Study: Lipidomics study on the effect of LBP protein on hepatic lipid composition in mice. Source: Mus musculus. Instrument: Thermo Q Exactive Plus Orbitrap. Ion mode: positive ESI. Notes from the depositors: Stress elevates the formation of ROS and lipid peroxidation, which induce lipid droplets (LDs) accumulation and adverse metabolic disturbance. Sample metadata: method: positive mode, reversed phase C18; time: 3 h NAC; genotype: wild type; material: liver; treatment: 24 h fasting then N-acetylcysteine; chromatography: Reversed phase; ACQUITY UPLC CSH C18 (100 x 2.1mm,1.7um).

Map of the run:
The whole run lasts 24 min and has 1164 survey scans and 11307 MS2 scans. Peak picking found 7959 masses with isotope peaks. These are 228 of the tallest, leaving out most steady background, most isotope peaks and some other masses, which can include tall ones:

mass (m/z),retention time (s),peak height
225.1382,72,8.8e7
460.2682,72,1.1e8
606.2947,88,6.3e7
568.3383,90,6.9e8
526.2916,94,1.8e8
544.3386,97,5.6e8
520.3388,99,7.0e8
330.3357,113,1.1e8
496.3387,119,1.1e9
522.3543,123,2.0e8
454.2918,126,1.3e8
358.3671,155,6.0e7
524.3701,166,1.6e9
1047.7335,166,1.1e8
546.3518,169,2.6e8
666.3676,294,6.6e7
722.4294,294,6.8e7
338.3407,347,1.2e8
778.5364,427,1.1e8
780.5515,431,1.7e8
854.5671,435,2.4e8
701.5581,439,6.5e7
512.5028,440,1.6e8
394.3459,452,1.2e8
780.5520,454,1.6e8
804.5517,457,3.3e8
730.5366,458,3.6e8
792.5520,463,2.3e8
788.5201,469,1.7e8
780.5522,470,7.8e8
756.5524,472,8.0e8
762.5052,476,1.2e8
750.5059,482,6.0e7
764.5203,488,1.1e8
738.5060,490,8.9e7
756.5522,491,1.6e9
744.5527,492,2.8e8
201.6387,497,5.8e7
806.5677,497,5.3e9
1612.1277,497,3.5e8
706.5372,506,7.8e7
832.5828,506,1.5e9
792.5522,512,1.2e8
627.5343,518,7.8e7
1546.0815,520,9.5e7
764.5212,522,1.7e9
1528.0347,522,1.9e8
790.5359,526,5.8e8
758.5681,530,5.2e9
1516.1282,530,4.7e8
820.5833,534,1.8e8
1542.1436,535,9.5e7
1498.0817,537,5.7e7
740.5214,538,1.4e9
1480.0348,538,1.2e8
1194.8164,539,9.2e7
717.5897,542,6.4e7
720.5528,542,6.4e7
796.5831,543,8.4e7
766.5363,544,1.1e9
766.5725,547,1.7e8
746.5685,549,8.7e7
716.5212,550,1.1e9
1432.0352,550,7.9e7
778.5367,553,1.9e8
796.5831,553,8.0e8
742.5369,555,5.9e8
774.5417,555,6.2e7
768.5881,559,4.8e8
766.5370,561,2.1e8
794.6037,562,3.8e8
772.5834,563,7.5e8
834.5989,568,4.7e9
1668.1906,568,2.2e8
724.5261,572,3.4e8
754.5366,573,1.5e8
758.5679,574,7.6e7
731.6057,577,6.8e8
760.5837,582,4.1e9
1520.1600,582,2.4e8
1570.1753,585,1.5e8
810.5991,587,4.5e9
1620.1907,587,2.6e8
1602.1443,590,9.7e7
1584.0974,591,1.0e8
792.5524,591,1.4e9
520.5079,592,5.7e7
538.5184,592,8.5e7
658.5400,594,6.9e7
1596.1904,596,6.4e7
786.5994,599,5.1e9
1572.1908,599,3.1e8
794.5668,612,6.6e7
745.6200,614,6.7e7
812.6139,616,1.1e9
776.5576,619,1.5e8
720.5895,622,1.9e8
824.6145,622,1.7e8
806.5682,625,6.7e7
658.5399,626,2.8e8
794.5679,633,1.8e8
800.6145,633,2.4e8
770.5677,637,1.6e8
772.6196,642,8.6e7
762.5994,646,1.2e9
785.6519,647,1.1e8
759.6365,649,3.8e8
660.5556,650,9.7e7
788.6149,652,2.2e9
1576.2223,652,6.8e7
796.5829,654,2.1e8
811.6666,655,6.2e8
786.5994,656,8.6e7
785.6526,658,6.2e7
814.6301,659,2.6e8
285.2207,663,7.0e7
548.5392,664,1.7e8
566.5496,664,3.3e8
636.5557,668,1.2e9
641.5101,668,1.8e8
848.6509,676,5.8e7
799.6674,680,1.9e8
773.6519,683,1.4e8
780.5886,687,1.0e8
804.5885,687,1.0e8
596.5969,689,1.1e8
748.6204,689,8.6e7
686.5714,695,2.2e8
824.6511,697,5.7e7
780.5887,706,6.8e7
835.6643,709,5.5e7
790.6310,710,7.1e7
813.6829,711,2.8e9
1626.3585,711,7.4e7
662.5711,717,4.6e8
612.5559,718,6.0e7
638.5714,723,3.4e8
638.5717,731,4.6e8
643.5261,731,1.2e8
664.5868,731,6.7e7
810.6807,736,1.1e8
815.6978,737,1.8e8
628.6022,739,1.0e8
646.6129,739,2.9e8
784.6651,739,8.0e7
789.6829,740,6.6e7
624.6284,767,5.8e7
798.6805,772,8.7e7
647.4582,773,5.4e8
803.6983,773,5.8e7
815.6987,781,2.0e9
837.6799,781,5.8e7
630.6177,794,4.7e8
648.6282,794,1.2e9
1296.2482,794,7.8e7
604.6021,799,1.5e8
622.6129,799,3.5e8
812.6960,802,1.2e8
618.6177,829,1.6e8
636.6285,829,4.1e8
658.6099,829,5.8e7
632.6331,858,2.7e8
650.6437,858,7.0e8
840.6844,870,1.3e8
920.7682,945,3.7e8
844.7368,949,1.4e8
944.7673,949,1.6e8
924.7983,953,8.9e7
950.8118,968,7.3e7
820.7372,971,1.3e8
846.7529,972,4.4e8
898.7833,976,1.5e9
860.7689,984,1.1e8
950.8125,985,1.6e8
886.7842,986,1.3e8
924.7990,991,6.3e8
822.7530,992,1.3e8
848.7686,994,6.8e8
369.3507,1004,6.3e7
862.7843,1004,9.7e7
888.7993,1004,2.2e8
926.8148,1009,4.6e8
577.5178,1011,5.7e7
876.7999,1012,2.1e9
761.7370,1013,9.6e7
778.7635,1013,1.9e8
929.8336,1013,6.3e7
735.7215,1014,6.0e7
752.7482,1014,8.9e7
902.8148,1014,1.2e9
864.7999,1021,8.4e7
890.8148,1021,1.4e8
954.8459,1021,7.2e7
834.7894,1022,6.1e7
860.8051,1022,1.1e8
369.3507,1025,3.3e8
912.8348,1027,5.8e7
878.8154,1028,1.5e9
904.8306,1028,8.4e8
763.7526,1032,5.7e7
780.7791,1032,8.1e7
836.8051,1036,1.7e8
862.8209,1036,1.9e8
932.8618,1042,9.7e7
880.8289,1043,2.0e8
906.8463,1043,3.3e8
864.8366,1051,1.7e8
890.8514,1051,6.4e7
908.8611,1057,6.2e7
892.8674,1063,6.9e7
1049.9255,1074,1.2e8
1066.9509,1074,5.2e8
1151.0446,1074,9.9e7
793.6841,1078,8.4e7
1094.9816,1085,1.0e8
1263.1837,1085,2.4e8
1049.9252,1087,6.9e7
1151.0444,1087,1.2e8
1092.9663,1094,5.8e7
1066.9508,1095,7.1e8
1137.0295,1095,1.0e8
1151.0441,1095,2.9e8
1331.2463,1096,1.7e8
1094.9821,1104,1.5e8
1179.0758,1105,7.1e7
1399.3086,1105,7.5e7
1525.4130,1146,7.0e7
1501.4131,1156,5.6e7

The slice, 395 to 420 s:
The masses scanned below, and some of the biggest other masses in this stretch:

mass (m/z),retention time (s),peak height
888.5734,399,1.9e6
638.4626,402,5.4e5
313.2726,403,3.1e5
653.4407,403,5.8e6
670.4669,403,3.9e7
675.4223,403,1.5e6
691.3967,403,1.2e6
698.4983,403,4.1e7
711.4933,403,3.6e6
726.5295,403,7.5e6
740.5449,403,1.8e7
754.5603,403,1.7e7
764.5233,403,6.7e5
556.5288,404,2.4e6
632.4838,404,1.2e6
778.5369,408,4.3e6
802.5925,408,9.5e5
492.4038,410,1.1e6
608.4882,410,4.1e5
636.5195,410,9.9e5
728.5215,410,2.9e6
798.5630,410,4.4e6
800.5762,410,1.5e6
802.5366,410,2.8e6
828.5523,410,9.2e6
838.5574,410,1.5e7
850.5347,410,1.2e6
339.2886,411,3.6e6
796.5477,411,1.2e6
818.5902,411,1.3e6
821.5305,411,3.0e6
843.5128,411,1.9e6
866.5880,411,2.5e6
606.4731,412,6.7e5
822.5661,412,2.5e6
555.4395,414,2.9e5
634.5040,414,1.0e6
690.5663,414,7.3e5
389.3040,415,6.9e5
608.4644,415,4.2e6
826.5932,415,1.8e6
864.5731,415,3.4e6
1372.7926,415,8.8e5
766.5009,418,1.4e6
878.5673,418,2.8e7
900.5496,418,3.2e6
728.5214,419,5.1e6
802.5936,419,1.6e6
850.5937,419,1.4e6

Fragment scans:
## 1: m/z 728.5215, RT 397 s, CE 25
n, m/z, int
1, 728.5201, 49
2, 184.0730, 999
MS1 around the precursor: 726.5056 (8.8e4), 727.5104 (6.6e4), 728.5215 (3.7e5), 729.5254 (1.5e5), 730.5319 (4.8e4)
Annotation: [M+H]+ of PC 32:3, C40H74NO8P.
Peak assignments:
184.0730 C5H15NO4P+
728.5201 C40H75NO8P+ (precursor)

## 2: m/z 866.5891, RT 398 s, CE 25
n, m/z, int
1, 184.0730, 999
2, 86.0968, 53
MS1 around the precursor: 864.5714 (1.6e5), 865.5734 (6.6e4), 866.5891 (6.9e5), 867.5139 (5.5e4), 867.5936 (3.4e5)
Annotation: Tentatively the lipid PC 40:6;O2 (C48H84NO10P, [M+H]+).
Peak assignments:
86.0968 C5H12N+
184.0730 C5H15NO4P+

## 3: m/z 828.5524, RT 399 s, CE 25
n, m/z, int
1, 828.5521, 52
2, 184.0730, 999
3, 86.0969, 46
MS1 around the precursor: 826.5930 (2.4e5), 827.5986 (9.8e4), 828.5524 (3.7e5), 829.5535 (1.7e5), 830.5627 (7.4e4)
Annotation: Probably PC 40:9, C48H78NO8P, as [M+H]+.
Peak assignments:
86.0969 C5H12N+
184.0730 C5H15NO4P+
828.5521 C48H79NO8P+ (precursor)

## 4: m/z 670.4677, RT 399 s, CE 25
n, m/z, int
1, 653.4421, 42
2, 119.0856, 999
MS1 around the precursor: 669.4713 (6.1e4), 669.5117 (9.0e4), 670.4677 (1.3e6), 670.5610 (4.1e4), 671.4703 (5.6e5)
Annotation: Ion formula probably C40H64NO7+.
Peak assignments:
119.0856 C9H11+
653.4421 C40H61O7+

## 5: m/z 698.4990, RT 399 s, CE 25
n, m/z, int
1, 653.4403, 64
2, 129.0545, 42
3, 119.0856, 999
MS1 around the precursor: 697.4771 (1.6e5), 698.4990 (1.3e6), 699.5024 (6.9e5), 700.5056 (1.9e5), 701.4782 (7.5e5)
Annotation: Ranked ion formulas (unconfirmed): C42H68NO7+ 0.68. If right, neutral C42H67NO7, [M+H]+. Assuming C42H68NO7+: fragment formulas: 653.4403 C40H61O7+, 129.0545 C6H9O3+, 119.0856 C9H11+.

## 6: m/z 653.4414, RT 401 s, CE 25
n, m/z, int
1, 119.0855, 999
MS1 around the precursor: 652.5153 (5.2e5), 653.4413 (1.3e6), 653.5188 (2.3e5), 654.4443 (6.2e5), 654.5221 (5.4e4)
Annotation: Elutes with scan 4, and together they fit one molecule, C40H60O7, as [M+NH4]+ there and [M+H]+ here. That would make the ion C40H61O7+.
Peak assignments:
119.0855 C9H11+

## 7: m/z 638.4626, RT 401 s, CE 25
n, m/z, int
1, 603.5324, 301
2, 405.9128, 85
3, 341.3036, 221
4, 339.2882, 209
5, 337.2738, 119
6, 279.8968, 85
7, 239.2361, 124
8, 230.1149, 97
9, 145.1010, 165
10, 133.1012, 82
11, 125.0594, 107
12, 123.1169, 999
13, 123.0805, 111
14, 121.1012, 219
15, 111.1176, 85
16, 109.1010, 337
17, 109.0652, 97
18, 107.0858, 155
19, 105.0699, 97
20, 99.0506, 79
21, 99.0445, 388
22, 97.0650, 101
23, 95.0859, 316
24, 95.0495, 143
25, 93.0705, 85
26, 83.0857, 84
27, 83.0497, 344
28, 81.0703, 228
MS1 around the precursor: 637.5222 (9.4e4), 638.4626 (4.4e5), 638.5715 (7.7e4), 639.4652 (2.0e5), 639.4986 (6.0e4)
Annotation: C36H64NO8+; most likely C36H60O8 as [M+NH4]+. No structure assigned. This scan alone may not settle the call.
Peak assignments:
81.0703 C6H9+
83.0497 C5H7O+
83.0857 C6H11+
93.0705 C7H9+
95.0495 C6H7O+
95.0859 C7H11+
97.0650 C6H9O+
99.0445 C5H7O2+
105.0699 C8H9+
107.0858 C8H11+
109.0652 C7H9O+
109.1010 C8H13+
111.1176 C8H15+
121.1012 C9H13+
123.0805 C8H11O+
123.1169 C9H15+
125.0594 C7H9O2+
133.1012 C10H13+
145.1010 C11H13+
337.2738 C21H37O3+

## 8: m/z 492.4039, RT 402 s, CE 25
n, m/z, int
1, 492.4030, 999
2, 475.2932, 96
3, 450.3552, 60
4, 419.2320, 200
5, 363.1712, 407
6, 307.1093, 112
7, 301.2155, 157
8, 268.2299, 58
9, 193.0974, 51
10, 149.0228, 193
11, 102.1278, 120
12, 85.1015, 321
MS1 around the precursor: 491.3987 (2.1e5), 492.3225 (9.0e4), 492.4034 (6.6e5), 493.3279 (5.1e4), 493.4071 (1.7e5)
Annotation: Ion formula C30H54NO4+; adduct and structure open. This scan alone may not settle the call.

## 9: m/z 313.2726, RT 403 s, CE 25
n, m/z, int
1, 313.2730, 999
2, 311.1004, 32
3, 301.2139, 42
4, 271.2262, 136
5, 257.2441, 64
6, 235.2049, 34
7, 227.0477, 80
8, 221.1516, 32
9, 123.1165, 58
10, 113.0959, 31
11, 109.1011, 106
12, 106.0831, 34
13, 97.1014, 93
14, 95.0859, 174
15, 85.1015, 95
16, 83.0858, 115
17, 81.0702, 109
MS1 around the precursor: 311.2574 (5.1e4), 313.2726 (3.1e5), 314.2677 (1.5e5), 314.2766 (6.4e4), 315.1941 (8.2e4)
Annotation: Tentatively the lipid MG 16:0 (C19H38O4, [M+H-H2O]+).
Peak assignments:
81.0702 C6H9+
83.0858 C6H11+
85.1015 C6H13+
95.0859 C7H11+
97.1014 C7H13+
109.1011 C8H13+
113.0959 C7H13O+
123.1165 C9H15+
271.2262 C16H31O3+
313.2730 C19H37O3+ (precursor)

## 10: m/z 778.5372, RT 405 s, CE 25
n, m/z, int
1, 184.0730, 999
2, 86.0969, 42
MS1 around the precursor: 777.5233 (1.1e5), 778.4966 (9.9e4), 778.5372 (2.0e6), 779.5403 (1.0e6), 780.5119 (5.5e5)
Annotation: C44H77NO8P+; most likely C44H76NO8P as [M+H]+. No structure assigned. Class: Glycerophospholipids.
Peak assignments:
86.0969 C5H12N+
184.0730 C5H15NO4P+

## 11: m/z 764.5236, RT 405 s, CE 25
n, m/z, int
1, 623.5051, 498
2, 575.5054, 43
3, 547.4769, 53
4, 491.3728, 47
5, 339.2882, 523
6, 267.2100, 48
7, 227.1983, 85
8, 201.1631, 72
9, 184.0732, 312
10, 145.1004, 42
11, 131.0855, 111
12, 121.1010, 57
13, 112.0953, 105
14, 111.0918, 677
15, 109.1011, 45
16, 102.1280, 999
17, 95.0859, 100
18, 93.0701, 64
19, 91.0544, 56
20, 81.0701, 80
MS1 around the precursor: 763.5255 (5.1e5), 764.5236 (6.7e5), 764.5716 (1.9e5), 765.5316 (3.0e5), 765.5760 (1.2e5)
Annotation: Ion formula C43H75NO8P+; adduct and structure open. Class: Glycerophospholipids.
Peak assignments:
81.0701 C6H9+
91.0544 C7H7+
93.0701 C7H9+
95.0859 C7H11+
102.1280 C6H16N+
109.1011 C8H13+
121.1010 C9H13+
131.0855 C10H11+
184.0732 C5H15NO4P+
491.3728 C30H51O5+
575.5054 C37H67O4+
623.5051 C41H67O4+

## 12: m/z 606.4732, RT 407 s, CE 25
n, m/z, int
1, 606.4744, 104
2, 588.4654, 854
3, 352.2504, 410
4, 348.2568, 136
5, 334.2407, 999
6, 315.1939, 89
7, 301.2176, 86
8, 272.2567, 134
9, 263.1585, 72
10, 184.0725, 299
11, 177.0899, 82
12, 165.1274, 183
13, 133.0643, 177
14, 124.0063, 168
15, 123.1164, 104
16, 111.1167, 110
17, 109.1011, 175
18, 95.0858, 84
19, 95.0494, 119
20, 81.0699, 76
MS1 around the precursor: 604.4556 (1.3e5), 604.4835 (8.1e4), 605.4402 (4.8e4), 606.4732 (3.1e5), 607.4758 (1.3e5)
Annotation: Ion formula probably C33H68NO6S+.
Peak assignments:
81.0699 C6H9+
95.0494 C6H7O+
95.0858 C7H11+
109.1011 C8H13+
111.1167 C8H15+
123.1164 C9H15+
124.0063 C2H6NO3S+
133.0643 C9H9O+
165.1274 C11H17O+
301.2176 C20H29O2+
334.2407 C17H36NO3S+
348.2568 C18H38NO3S+
588.4654 C33H66NO5S+
606.4744 C33H68NO6S+ (precursor)

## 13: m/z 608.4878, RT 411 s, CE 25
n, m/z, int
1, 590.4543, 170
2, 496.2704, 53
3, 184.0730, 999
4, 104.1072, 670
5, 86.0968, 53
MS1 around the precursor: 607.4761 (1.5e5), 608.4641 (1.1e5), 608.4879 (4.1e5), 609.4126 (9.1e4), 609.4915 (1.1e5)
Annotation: Fragments with one fitting formula: 104.1072 C5H14NO+, 86.0968 C5H12N+.

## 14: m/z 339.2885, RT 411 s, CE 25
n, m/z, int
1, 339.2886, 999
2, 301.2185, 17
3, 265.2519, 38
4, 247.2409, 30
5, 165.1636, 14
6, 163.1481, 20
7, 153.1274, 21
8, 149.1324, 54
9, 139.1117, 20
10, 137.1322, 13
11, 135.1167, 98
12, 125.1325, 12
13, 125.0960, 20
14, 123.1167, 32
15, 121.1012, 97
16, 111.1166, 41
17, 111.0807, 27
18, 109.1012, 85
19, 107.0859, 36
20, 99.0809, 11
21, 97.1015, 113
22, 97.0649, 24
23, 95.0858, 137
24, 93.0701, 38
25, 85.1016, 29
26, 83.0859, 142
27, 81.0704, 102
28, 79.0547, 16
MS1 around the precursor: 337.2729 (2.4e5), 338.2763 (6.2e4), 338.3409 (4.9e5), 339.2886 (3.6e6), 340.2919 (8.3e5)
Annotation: Ion formula C21H39O3+; adduct and structure open. Class: Glycerolipids. Possibly formed in the source.
Peak assignments:
79.0547 C6H7+
81.0704 C6H9+
83.0859 C6H11+
85.1016 C6H13+
93.0701 C7H9+
95.0858 C7H11+
97.0649 C6H9O+
97.1015 C7H13+
99.0809 C6H11O+
107.0859 C8H11+
109.1012 C8H13+
111.0807 C7H11O+
111.1166 C8H15+
121.1012 C9H13+
123.1167 C9H15+
125.0960 C8H13O+
125.1325 C9H17+
135.1167 C10H15+
137.1322 C10H17+
139.1117 C9H15O+
149.1324 C11H17+
153.1274 C10H17O+
163.1481 C12H19+
165.1636 C12H21+
265.2519 C18H33O+
339.2886 C21H39O3+ (precursor)

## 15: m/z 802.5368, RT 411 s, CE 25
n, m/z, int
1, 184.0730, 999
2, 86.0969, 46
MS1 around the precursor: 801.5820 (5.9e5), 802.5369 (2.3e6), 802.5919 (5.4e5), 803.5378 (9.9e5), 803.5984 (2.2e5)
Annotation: Lipid: PC 38:8 (C46H76NO8P, [M+H]+). Sum composition; the individual chains are not resolved.
Peak assignments:
86.0969 C5H12N+
184.0730 C5H15NO4P+

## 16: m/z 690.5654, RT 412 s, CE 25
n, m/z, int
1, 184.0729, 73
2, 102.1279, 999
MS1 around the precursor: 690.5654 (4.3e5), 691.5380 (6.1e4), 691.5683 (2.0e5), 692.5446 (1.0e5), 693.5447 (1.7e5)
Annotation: Ion formula probably C42H76NO6+. This ion alone may not settle the call.
Peak assignments:
102.1279 C6H16N+

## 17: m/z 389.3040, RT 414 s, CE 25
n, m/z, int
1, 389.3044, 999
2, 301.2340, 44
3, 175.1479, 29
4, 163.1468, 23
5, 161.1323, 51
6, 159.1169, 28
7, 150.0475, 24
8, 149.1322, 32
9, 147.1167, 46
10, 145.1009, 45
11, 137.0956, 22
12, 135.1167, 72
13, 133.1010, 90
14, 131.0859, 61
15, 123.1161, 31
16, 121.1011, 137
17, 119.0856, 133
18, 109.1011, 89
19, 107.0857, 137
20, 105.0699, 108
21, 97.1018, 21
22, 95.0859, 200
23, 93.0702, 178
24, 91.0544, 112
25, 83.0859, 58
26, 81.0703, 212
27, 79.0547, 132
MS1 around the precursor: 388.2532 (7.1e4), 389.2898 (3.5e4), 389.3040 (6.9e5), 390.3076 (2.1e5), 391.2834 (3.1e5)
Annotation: Ion formula C25H41O3+; adduct and structure open.
Peak assignments:
79.0547 C6H7+
81.0703 C6H9+
83.0859 C6H11+
91.0544 C7H7+
93.0702 C7H9+
95.0859 C7H11+
97.1018 C7H13+
105.0699 C8H9+
107.0857 C8H11+
109.1011 C8H13+
119.0856 C9H11+
121.1011 C9H13+
131.0859 C10H11+
133.1010 C10H13+
135.1167 C10H15+
137.0956 C9H13O+
145.1009 C11H13+
147.1167 C11H15+
149.1322 C11H17+
159.1169 C12H15+
161.1323 C12H17+
175.1479 C13H19+
389.3044 C25H41O3+ (precursor)

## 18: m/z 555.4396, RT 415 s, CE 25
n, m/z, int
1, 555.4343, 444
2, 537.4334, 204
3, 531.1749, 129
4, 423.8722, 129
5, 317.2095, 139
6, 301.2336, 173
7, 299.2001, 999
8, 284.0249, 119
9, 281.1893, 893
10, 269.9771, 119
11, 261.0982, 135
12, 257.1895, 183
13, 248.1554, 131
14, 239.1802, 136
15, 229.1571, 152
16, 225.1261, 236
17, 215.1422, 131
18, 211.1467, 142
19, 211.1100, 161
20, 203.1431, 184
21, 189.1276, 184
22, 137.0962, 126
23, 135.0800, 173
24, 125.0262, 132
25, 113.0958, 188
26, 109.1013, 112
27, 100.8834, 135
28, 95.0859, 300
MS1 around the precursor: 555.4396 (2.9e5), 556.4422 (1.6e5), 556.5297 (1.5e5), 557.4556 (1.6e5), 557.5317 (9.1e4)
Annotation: Ion formula C36H59O4+; adduct and structure open.
Peak assignments:
95.0859 C7H11+
109.1013 C8H13+
113.0958 C7H13O+
135.0800 C9H11O+
137.0962 C9H13O+
189.1276 C13H17O+
203.1431 C14H19O+
239.1802 C18H23+
248.1554 C19H20+•
257.1895 C18H25O+
281.1893 C20H25O+
299.2001 C20H27O2+
537.4334 C36H57O3+

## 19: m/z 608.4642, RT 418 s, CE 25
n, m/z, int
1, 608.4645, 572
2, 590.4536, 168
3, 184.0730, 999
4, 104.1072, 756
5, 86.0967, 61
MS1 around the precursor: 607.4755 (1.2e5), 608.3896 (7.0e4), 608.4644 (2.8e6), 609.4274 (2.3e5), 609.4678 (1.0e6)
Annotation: LPC 24:0, C32H66NO7P, [M+H]+; lysophosphatidylcholine by its class-specific fragments.
Peak assignments:
86.0967 C5H12N+
104.1072 C5H14NO+
184.0730 C5H15NO4P+
590.4536 C32H65NO6P+
608.4645 C32H67NO7P+ (precursor)

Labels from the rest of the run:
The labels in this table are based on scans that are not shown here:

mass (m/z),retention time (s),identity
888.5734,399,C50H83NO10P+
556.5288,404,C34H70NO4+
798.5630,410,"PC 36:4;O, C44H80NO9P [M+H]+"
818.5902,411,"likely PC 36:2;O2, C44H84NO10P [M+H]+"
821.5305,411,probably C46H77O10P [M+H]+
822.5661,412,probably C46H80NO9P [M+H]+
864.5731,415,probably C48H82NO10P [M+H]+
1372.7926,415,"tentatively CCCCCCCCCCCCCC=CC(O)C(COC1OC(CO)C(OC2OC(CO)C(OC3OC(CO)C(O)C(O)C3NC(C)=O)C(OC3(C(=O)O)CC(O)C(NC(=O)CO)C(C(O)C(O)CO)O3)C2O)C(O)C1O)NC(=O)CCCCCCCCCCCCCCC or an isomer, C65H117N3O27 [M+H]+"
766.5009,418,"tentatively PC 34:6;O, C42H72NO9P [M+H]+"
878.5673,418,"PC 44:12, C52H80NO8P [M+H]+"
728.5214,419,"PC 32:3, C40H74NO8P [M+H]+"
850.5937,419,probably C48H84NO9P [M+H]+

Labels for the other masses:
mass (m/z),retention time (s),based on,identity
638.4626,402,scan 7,probably C36H60O8 [M+NH4]+
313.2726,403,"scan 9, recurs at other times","tentatively MG 16:0, C19H38O4 [M+H-H2O]+ (perhaps background, or a peak's tail)"
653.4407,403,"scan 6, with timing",probably [M+H]+ of the molecule that gives 670.4669 (tentatively C40H60O7)
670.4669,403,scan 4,"tentatively C40H64NO7+, which with 653.4407, 675.4223 and 691.3967 fits [M+NH4]+ of C40H60O7"
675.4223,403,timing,probably [M+Na]+ of the molecule that gives 670.4669 (tentatively C40H60O7)
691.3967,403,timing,probably [M+K]+ of the molecule that gives 670.4669 (tentatively C40H60O7)
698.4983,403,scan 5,not assigned
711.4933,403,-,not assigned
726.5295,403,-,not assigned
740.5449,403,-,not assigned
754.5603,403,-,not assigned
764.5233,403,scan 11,C43H75NO8P+
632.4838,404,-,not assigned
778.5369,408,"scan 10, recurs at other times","probably C44H76NO8P [M+H]+ (perhaps background, or a peak's tail)"
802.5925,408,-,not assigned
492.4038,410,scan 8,probably C30H54NO4+
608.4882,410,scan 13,not assigned
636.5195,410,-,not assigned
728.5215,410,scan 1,"PC 32:3, C40H74NO8P [M+H]+"
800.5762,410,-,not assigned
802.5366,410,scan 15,"PC 38:8, C46H76NO8P [M+H]+"
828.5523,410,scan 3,"likely PC 40:9, C48H78NO8P [M+H]+"
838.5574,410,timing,probably [M+NH4]+ of the molecule that gives 821.5305 (C46H77O10P)
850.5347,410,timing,probably [M+Na]+ of the molecule that gives 828.5523 (likely PC 40:9)
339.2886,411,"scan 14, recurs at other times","C21H39O3+ (perhaps background, or a peak's tail)"
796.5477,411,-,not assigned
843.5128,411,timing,probably [M+Na]+ of the molecule that gives 821.5305 (C46H77O10P)
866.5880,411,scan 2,"tentatively PC 40:6;O2, C48H84NO10P [M+H]+"
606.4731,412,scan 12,tentatively C33H68NO6S+
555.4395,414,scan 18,C36H59O4+
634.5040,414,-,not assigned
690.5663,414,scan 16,tentatively C42H76NO6+
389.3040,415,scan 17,C25H41O3+
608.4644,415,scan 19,"LPC 24:0, C32H66NO7P [M+H]+"
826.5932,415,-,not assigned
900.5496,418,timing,probably [M+Na]+ of the molecule that gives 878.5673 (PC 44:12)
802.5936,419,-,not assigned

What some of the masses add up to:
- At 403 s, 4 masses probably come from one molecule, C40H60O7: 670.4669 [M+NH4]+, 653.4407 [M+H]+, 675.4223 [M+Na]+ and 691.3967 [M+K]+.
- At 410 s, 2 masses probably come from one molecule, likely PC 40:9 (C48H78NO8P): 828.5523 [M+H]+ and 850.5347 [M+Na]+.
- At 411 s, 3 masses probably come from one molecule, C46H77O10P: 821.5305 [M+H]+, 843.5128 [M+Na]+ and 838.5574 [M+NH4]+.
- At 418 s, 2 masses probably come from one molecule, PC 44:12 (C52H80NO8P): 878.5673 [M+H]+ and 900.5496 [M+Na]+.